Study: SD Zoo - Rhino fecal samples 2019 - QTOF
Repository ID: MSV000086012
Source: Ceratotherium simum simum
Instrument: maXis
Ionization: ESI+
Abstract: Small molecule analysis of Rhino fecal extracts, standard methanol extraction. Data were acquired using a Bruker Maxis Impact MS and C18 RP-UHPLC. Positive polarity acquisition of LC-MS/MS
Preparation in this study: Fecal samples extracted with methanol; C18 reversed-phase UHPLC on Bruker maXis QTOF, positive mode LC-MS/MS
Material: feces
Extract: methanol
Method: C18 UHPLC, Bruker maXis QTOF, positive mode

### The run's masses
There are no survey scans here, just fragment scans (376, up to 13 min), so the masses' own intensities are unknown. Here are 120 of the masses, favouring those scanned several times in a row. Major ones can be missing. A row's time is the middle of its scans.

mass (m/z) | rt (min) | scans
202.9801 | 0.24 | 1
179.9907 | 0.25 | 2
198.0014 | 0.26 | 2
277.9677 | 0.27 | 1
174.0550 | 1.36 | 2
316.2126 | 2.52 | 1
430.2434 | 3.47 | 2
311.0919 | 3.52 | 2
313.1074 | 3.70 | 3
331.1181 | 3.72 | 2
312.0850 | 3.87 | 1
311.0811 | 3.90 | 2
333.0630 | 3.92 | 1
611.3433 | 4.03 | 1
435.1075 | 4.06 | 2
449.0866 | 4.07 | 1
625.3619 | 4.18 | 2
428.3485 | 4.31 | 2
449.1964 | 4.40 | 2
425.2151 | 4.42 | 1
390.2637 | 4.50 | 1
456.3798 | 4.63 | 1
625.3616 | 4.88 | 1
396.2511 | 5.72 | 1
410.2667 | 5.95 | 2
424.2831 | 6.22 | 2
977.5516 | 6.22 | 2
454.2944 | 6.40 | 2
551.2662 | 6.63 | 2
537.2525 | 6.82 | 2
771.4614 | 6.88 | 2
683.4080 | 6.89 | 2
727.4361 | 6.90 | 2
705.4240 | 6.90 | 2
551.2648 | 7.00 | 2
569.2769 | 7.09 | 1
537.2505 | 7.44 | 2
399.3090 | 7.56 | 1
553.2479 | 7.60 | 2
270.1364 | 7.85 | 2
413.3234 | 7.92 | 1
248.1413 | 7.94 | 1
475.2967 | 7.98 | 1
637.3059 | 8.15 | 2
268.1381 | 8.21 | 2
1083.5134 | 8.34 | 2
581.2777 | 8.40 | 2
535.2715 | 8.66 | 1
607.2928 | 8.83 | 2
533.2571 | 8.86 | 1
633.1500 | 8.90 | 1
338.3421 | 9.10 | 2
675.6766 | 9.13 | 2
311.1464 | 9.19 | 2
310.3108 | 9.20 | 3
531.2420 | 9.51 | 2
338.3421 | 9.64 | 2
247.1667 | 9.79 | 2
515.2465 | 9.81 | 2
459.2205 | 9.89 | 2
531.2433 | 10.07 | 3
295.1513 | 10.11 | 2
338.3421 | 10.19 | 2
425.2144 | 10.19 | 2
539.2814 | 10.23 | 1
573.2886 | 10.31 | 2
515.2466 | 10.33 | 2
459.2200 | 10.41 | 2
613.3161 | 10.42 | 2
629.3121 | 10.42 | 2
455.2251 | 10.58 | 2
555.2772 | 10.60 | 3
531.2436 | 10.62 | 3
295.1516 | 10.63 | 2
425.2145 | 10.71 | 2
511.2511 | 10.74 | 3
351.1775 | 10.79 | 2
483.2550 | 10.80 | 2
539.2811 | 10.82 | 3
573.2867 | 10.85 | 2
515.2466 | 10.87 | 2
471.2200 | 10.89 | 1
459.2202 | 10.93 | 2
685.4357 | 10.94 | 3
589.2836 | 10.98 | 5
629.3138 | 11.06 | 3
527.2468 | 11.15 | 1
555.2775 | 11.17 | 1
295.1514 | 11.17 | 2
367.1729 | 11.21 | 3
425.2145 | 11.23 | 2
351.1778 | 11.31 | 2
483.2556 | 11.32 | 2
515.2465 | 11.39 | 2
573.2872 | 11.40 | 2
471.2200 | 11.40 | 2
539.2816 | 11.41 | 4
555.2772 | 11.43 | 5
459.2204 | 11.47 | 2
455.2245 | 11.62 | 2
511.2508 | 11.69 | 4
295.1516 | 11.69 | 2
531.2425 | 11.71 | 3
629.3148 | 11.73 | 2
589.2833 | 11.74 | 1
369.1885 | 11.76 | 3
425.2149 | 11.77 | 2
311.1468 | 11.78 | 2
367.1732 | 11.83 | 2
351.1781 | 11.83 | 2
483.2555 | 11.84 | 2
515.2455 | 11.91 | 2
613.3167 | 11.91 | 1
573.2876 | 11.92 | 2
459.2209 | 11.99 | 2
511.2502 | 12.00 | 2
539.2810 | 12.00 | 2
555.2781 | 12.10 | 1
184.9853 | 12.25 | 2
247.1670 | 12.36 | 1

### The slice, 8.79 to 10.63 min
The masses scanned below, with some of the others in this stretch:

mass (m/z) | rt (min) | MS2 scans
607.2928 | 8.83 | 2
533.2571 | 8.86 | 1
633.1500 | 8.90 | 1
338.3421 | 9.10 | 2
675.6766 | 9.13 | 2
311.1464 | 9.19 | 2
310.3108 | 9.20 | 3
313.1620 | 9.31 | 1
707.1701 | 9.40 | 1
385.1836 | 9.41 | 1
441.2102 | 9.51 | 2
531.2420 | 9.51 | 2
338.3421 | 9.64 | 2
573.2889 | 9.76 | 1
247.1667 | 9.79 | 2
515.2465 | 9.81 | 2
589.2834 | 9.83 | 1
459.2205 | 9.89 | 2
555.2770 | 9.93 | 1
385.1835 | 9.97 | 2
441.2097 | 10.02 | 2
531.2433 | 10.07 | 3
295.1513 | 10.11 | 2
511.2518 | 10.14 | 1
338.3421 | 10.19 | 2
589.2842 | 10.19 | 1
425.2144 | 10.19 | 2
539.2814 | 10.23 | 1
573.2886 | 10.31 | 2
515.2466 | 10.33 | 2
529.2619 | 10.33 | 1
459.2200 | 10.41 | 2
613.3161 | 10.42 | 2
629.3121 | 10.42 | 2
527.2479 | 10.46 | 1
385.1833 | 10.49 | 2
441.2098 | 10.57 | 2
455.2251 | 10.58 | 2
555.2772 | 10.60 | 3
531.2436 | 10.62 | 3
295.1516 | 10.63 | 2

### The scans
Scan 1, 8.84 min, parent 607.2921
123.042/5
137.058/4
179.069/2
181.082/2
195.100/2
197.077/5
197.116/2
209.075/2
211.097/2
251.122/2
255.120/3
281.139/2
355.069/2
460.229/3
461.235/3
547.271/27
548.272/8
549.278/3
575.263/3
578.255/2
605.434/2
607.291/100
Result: Best ion formula, uncertain: C36H39N4O5+.
Assigned peaks: 607.291 precursor | 575.263 C35H35N4O4+ loss of CH4O | 547.271 C34H35N4O3+ loss of C2H4O2 | 461.235 C30H29N4O+ loss of C6H10O4 | 460.229 C32H30NO2+ loss of C4H9N3O3 | 355.069 C21H11N2O4+

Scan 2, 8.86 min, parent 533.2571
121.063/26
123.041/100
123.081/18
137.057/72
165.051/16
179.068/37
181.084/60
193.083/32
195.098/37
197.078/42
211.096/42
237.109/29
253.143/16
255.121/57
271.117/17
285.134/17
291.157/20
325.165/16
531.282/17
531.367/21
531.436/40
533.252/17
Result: Fragments with one fitting formula: 123.081 C8H11O+. Tentative formulas, best first: C23H42NaO12+ 0.14.

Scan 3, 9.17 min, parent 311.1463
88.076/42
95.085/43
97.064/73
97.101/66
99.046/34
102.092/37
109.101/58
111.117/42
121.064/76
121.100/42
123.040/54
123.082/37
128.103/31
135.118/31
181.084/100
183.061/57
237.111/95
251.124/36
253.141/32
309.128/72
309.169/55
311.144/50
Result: Losses from the precursor: C2H4O2 to 251.124. Fragments with one fitting formula: 135.118 C10H15+, 111.117 C8H15+, 97.101 C7H13+, 95.085 C7H11+, 88.076 C4H10NO+.

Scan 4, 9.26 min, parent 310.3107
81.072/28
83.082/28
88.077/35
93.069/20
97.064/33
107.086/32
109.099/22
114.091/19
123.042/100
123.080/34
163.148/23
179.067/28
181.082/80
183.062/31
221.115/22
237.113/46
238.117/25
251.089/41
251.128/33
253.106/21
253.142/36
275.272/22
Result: Best ion formula, uncertain: C20H40NO+. This scan alone may not settle the call. Much of the strong signal is not assigned to this ion.

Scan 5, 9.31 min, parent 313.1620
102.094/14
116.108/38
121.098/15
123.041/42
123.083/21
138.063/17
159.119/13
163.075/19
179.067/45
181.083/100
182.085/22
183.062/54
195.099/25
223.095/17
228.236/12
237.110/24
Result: C14H26NaO6+; most likely C14H26O6 as [M+Na]+. No structure assigned. This scan alone may not settle the call.
Assigned peaks: 163.075 C10H11O2+

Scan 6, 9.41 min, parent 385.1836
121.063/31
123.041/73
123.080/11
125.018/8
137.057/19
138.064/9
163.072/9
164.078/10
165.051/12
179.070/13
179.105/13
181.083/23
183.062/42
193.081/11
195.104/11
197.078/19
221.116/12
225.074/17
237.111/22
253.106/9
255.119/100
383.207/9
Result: Best ion formula, uncertain: C17H30NaO8+.
Assigned peaks: 253.106 C11H18NaO5+ loss of C6H12O3 | 225.074 C9H14NaO5+ loss of C8H16O3 | 221.116 C11H18NaO3+ loss of C6H12O5 | 179.105 C9H16NaO2+ | 163.072 C8H12NaO2+ | 123.080 C8H11O+

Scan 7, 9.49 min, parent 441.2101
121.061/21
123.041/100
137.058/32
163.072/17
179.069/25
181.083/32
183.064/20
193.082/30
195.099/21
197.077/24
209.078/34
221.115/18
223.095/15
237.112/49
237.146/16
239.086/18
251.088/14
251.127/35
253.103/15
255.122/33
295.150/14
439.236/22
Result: Best ion formula, uncertain: C20H34NaO9+. This scan alone may not settle the call.
Assigned peaks: 253.103 C11H18NaO5+ loss of C9H16O4 | 251.088 C11H16NaO5+ loss of C9H18O4 | 237.146 C12H22NaO3+ | 221.115 C11H18NaO3+ | 163.072 C8H12NaO2+

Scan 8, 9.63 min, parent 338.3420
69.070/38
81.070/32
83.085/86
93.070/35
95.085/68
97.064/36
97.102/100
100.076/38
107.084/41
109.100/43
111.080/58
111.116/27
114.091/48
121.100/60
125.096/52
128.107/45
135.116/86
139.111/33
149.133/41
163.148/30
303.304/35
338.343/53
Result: C22H44NO+; most likely C22H43NO as [M+H]+. No structure assigned.
Assigned peaks: 338.343 precursor | 303.304 C22H39+ loss of H2O + NH3 | 163.148 C12H19+ | 149.133 C11H17+ | 139.111 C9H15O+ loss of C13H29N | 135.116 C10H15+ | 128.107 C7H14NO+ | 125.096 C8H13O+ | 121.100 C9H13+ | 114.091 C6H12NO+ | 111.116 C8H15+ | 111.080 C7H11O+ | 109.100 C8H13+ | 107.084 C8H11+ | 100.076 C5H10NO+ | 97.102 C7H13+ | 97.064 C6H9O+ | 95.085 C7H11+ | 93.070 C7H9+ | 83.085 C6H11+ | 81.070 C6H9+ | 69.070 C5H9+

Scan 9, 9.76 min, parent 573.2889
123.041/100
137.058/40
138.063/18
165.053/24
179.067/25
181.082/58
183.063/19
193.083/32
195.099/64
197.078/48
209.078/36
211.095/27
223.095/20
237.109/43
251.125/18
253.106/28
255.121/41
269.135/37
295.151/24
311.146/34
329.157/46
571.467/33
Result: Tentative formulas, best first: C26H46NaO12+ 0.12.

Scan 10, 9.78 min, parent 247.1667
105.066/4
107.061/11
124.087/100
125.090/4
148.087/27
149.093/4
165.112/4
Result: Best ion formula, uncertain: C12H19N6+.
Assigned peaks: 148.087 C8H10N3+ loss of C4H9N3 | 124.087 C6H10N3+ loss of C6H9N3 | 107.061 C6H7N2+ loss of C6H12N4

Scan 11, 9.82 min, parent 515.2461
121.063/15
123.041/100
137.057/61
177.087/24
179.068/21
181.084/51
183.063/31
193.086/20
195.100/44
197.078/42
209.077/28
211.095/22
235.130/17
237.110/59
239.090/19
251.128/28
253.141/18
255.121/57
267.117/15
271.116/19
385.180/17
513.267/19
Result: Best ion formula, uncertain: C23H40NaO11+. This scan alone may not settle the call.
Assigned peaks: 253.141 C12H22NaO4+ | 239.090 C10H16NaO5+ | 211.095 C9H16NaO4+

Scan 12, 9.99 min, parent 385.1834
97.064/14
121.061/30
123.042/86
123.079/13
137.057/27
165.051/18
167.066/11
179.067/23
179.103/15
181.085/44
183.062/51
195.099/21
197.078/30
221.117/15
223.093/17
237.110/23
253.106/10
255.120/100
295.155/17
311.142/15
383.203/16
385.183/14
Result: Best ion formula, uncertain: C17H30NaO8+.
Assigned peaks: 385.183 precursor | 253.106 C11H18NaO5+ loss of C6H12O3 | 179.103 C9H16NaO2+ | 165.051 C7H10NaO3+ | 123.079 C6H12NaO+ | 97.064 C6H9O+

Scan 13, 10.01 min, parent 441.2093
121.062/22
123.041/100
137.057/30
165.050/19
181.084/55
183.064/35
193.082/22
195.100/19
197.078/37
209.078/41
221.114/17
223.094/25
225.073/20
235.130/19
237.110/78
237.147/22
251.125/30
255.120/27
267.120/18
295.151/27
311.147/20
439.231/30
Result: Best ion formula, uncertain: C20H34NaO9+. This scan alone may not settle the call.
Assigned peaks: 251.125 C12H20NaO4+ loss of C8H14O5 | 225.073 C9H14NaO5+ | 221.114 C11H18NaO3+

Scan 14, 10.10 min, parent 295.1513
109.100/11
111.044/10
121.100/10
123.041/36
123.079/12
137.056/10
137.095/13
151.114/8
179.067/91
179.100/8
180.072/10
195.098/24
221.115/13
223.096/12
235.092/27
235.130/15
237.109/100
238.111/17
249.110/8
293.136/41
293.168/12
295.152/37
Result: Best ion formula, uncertain: C14H24NaO5+.
Assigned peaks: 249.110 C12H18NaO4+ loss of C2H6O | 221.115 C11H18NaO3+ loss of C3H6O2 | 137.095 C9H13O+ loss of C5H11NaO4 | 123.079 C6H12NaO+ loss of C8H12O4 | 121.100 C9H13+ loss of C5H11NaO5 | 111.044 C6H7O2+ loss of C8H17NaO3 | 109.100 C8H13+ loss of C6H11NaO5
Structure candidates for C14H24O5 [M+Na]+, most likely first: 1,2-bis[(4S)-2,2-dimethyl-1,3-dioxolan-4-yl]but-3-en-2-ol, C=CC(O)(CC1COC(C)(C)O1)C1COC(C)(C)O1 0.16 | something else 0.84

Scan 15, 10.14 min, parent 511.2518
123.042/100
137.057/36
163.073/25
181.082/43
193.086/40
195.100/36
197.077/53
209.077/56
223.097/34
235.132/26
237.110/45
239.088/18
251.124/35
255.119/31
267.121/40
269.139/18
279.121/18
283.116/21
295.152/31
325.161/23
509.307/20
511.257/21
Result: Best ion formula, uncertain: C22H35N6O8+. This spectrum alone may not be enough to confirm it.
Assigned peaks: 511.257 precursor | 163.073 C6H7N6+
Structure candidates for C22H34N6O8 [M+H]+, most likely first: CC(NC(=O)C1CCCN1C(=O)CNC(=O)C1CC(O)CN1C(=O)C1CCCN1C(=O)CN)C(=O)O 0.39 | something else 0.61

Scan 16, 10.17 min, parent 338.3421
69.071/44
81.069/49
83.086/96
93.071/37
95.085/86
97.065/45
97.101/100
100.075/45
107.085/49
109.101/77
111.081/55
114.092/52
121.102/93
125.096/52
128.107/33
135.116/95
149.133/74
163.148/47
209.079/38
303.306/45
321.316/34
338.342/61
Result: C22H44NO+; most likely C22H43NO as [M+H]+. No structure assigned.
Assigned peaks: 338.342 precursor | 321.316 C22H41O+ loss of NH3 | 303.306 C22H39+ loss of H2O + NH3 | 163.148 C12H19+ | 149.133 C11H17+ | 135.116 C10H15+ | 128.107 C7H14NO+ | 125.096 C8H13O+ | 121.102 C9H13+ | 114.092 C6H12NO+ | 111.081 C7H11O+ | 109.101 C8H13+ | 107.085 C8H11+ | 100.075 C5H10NO+ | 97.101 C7H13+ | 97.065 C6H9O+ | 95.085 C7H11+ | 93.071 C7H9+ | 83.086 C6H11+ | 81.069 C6H9+ | 69.071 C5H9+

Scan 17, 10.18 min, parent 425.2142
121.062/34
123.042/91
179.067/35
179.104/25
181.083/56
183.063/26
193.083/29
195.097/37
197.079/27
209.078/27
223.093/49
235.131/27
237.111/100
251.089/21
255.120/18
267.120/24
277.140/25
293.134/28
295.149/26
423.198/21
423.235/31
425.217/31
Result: C20H34NaO8+; most likely C20H34O8 as [M+Na]+. No structure assigned.
Assigned peaks: 425.217 precursor | 293.134 C14H22NaO5+ loss of C6H12O3 | 277.140 C14H22NaO4+ loss of C6H12O4 | 251.089 C11H16NaO5+ loss of C9H18O3 | 179.104 C9H16NaO2+

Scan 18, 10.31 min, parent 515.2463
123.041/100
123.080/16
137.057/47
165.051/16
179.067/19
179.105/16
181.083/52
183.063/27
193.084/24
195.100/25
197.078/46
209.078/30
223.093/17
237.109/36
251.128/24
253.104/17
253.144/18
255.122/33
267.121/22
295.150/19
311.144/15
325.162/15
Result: Best ion formula, uncertain: C23H40NaO11+. This scan alone may not settle the call.
Assigned peaks: 325.162 C15H26NaO6+ loss of C8H14O5 | 253.144 C14H21O4+ | 253.104 C11H18NaO5+ | 251.128 C14H19O4+ | 123.080 C8H11O+

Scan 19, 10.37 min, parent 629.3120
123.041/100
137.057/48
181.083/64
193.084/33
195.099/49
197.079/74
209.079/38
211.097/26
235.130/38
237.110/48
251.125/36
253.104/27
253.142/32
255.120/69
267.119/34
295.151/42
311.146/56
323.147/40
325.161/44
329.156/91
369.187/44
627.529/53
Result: Tentative formulas, best first: C29H50NaO13+ 0.08.

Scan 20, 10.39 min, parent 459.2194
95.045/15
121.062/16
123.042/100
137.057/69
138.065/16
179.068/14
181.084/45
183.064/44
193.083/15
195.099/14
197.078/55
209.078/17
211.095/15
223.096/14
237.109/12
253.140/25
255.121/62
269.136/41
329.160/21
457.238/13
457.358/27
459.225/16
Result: Best ion formula, uncertain: C20H36NaO10+. This ion alone may not settle the call.
Assigned peaks: 459.225 precursor | 269.136 C12H22NaO5+ loss of C8H14O5 | 253.140 C12H22NaO4+ | 211.095 C9H16NaO4+

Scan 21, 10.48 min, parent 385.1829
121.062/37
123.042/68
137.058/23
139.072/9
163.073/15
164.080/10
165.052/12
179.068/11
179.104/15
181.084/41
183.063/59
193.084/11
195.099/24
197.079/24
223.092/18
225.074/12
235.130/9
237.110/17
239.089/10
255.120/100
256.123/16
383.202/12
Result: Best ion formula, uncertain: C17H30NaO8+.
Assigned peaks: 239.089 C10H16NaO5+ loss of C7H14O3 | 225.074 C9H14NaO5+ loss of C8H16O3 | 179.104 C9H16NaO2+ | 165.052 C7H10NaO3+ | 163.073 C8H12NaO2+ | 139.072 C6H12NaO2+

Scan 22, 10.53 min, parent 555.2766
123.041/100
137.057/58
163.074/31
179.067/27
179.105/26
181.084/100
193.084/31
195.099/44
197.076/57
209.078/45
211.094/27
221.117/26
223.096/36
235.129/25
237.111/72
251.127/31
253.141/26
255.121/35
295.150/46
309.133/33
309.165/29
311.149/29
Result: Tentative formulas, best first: C26H44NaO11+ 0.12.

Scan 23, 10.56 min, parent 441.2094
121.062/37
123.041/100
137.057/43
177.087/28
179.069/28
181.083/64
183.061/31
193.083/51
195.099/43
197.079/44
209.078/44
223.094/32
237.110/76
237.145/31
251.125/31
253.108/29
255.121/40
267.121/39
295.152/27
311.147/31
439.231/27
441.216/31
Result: C20H34NaO9+; most likely C20H34O9 as [M+Na]+. No structure assigned. This scan alone may not settle the call.
Assigned peaks: 253.108 C13H17O5+ | 251.125 C12H20NaO4+ loss of C8H14O5 | 237.145 C12H22NaO3+

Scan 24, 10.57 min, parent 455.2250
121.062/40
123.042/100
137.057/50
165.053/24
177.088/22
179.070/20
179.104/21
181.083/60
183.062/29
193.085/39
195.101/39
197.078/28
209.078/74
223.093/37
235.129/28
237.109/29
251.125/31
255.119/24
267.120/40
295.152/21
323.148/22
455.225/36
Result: C21H36NaO9+; most likely C21H36O9 as [M+Na]+. No structure assigned. This scan alone may not settle the call.
Assigned peaks: 455.225 precursor | 323.148 C15H24NaO6+ loss of C6H12O3 | 251.125 C12H20NaO4+ | 179.104 C9H16NaO2+ | 177.088 C9H14NaO2+ | 165.053 C7H10NaO3+

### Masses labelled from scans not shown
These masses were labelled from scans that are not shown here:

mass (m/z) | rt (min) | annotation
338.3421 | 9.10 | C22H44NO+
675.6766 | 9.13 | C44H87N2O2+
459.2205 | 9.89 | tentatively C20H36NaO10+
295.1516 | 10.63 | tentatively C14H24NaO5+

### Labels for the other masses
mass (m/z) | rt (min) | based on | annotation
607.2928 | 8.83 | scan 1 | tentatively C36H39N4O5+
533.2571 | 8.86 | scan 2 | unknown
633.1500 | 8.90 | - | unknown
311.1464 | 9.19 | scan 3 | unknown
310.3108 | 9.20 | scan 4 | tentatively C20H40NO+ (the spectrum may be mixed)
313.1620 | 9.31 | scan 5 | probably C14H26O6 [M+Na]+
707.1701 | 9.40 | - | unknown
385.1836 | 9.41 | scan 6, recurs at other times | tentatively C17H30NaO8+ (perhaps background, or a peak's tail)
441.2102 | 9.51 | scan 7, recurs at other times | tentatively C20H34NaO9+ (perhaps background, or a peak's tail)
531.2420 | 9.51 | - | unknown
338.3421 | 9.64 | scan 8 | probably C22H43NO [M+H]+
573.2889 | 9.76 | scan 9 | unknown
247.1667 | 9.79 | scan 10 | tentatively C12H19N6+
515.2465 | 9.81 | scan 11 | tentatively C23H40NaO11+
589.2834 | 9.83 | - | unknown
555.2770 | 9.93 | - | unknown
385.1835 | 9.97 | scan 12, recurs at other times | tentatively C17H30NaO8+ (perhaps background, or a peak's tail)
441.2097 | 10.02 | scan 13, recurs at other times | tentatively C20H34NaO9+ (perhaps background, or a peak's tail)
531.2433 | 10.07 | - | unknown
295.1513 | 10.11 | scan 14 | tentatively C14H24NaO5+
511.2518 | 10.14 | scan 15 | tentatively C22H35N6O8+
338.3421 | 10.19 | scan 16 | probably C22H43NO [M+H]+
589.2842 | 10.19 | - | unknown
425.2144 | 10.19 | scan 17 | probably C20H34O8 [M+Na]+
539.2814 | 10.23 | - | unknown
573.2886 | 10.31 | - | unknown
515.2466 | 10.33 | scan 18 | tentatively C23H40NaO11+
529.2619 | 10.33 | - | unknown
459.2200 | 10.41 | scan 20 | tentatively C20H36NaO10+
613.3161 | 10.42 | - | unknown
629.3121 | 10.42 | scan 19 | unknown
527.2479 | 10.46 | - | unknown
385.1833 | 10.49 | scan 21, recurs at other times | tentatively C17H30NaO8+ (perhaps background, or a peak's tail)
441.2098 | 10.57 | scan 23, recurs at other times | probably C20H34O9 [M+Na]+ (perhaps background, or a peak's tail)
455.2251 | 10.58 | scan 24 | probably C21H36O9 [M+Na]+
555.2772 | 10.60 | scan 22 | unknown
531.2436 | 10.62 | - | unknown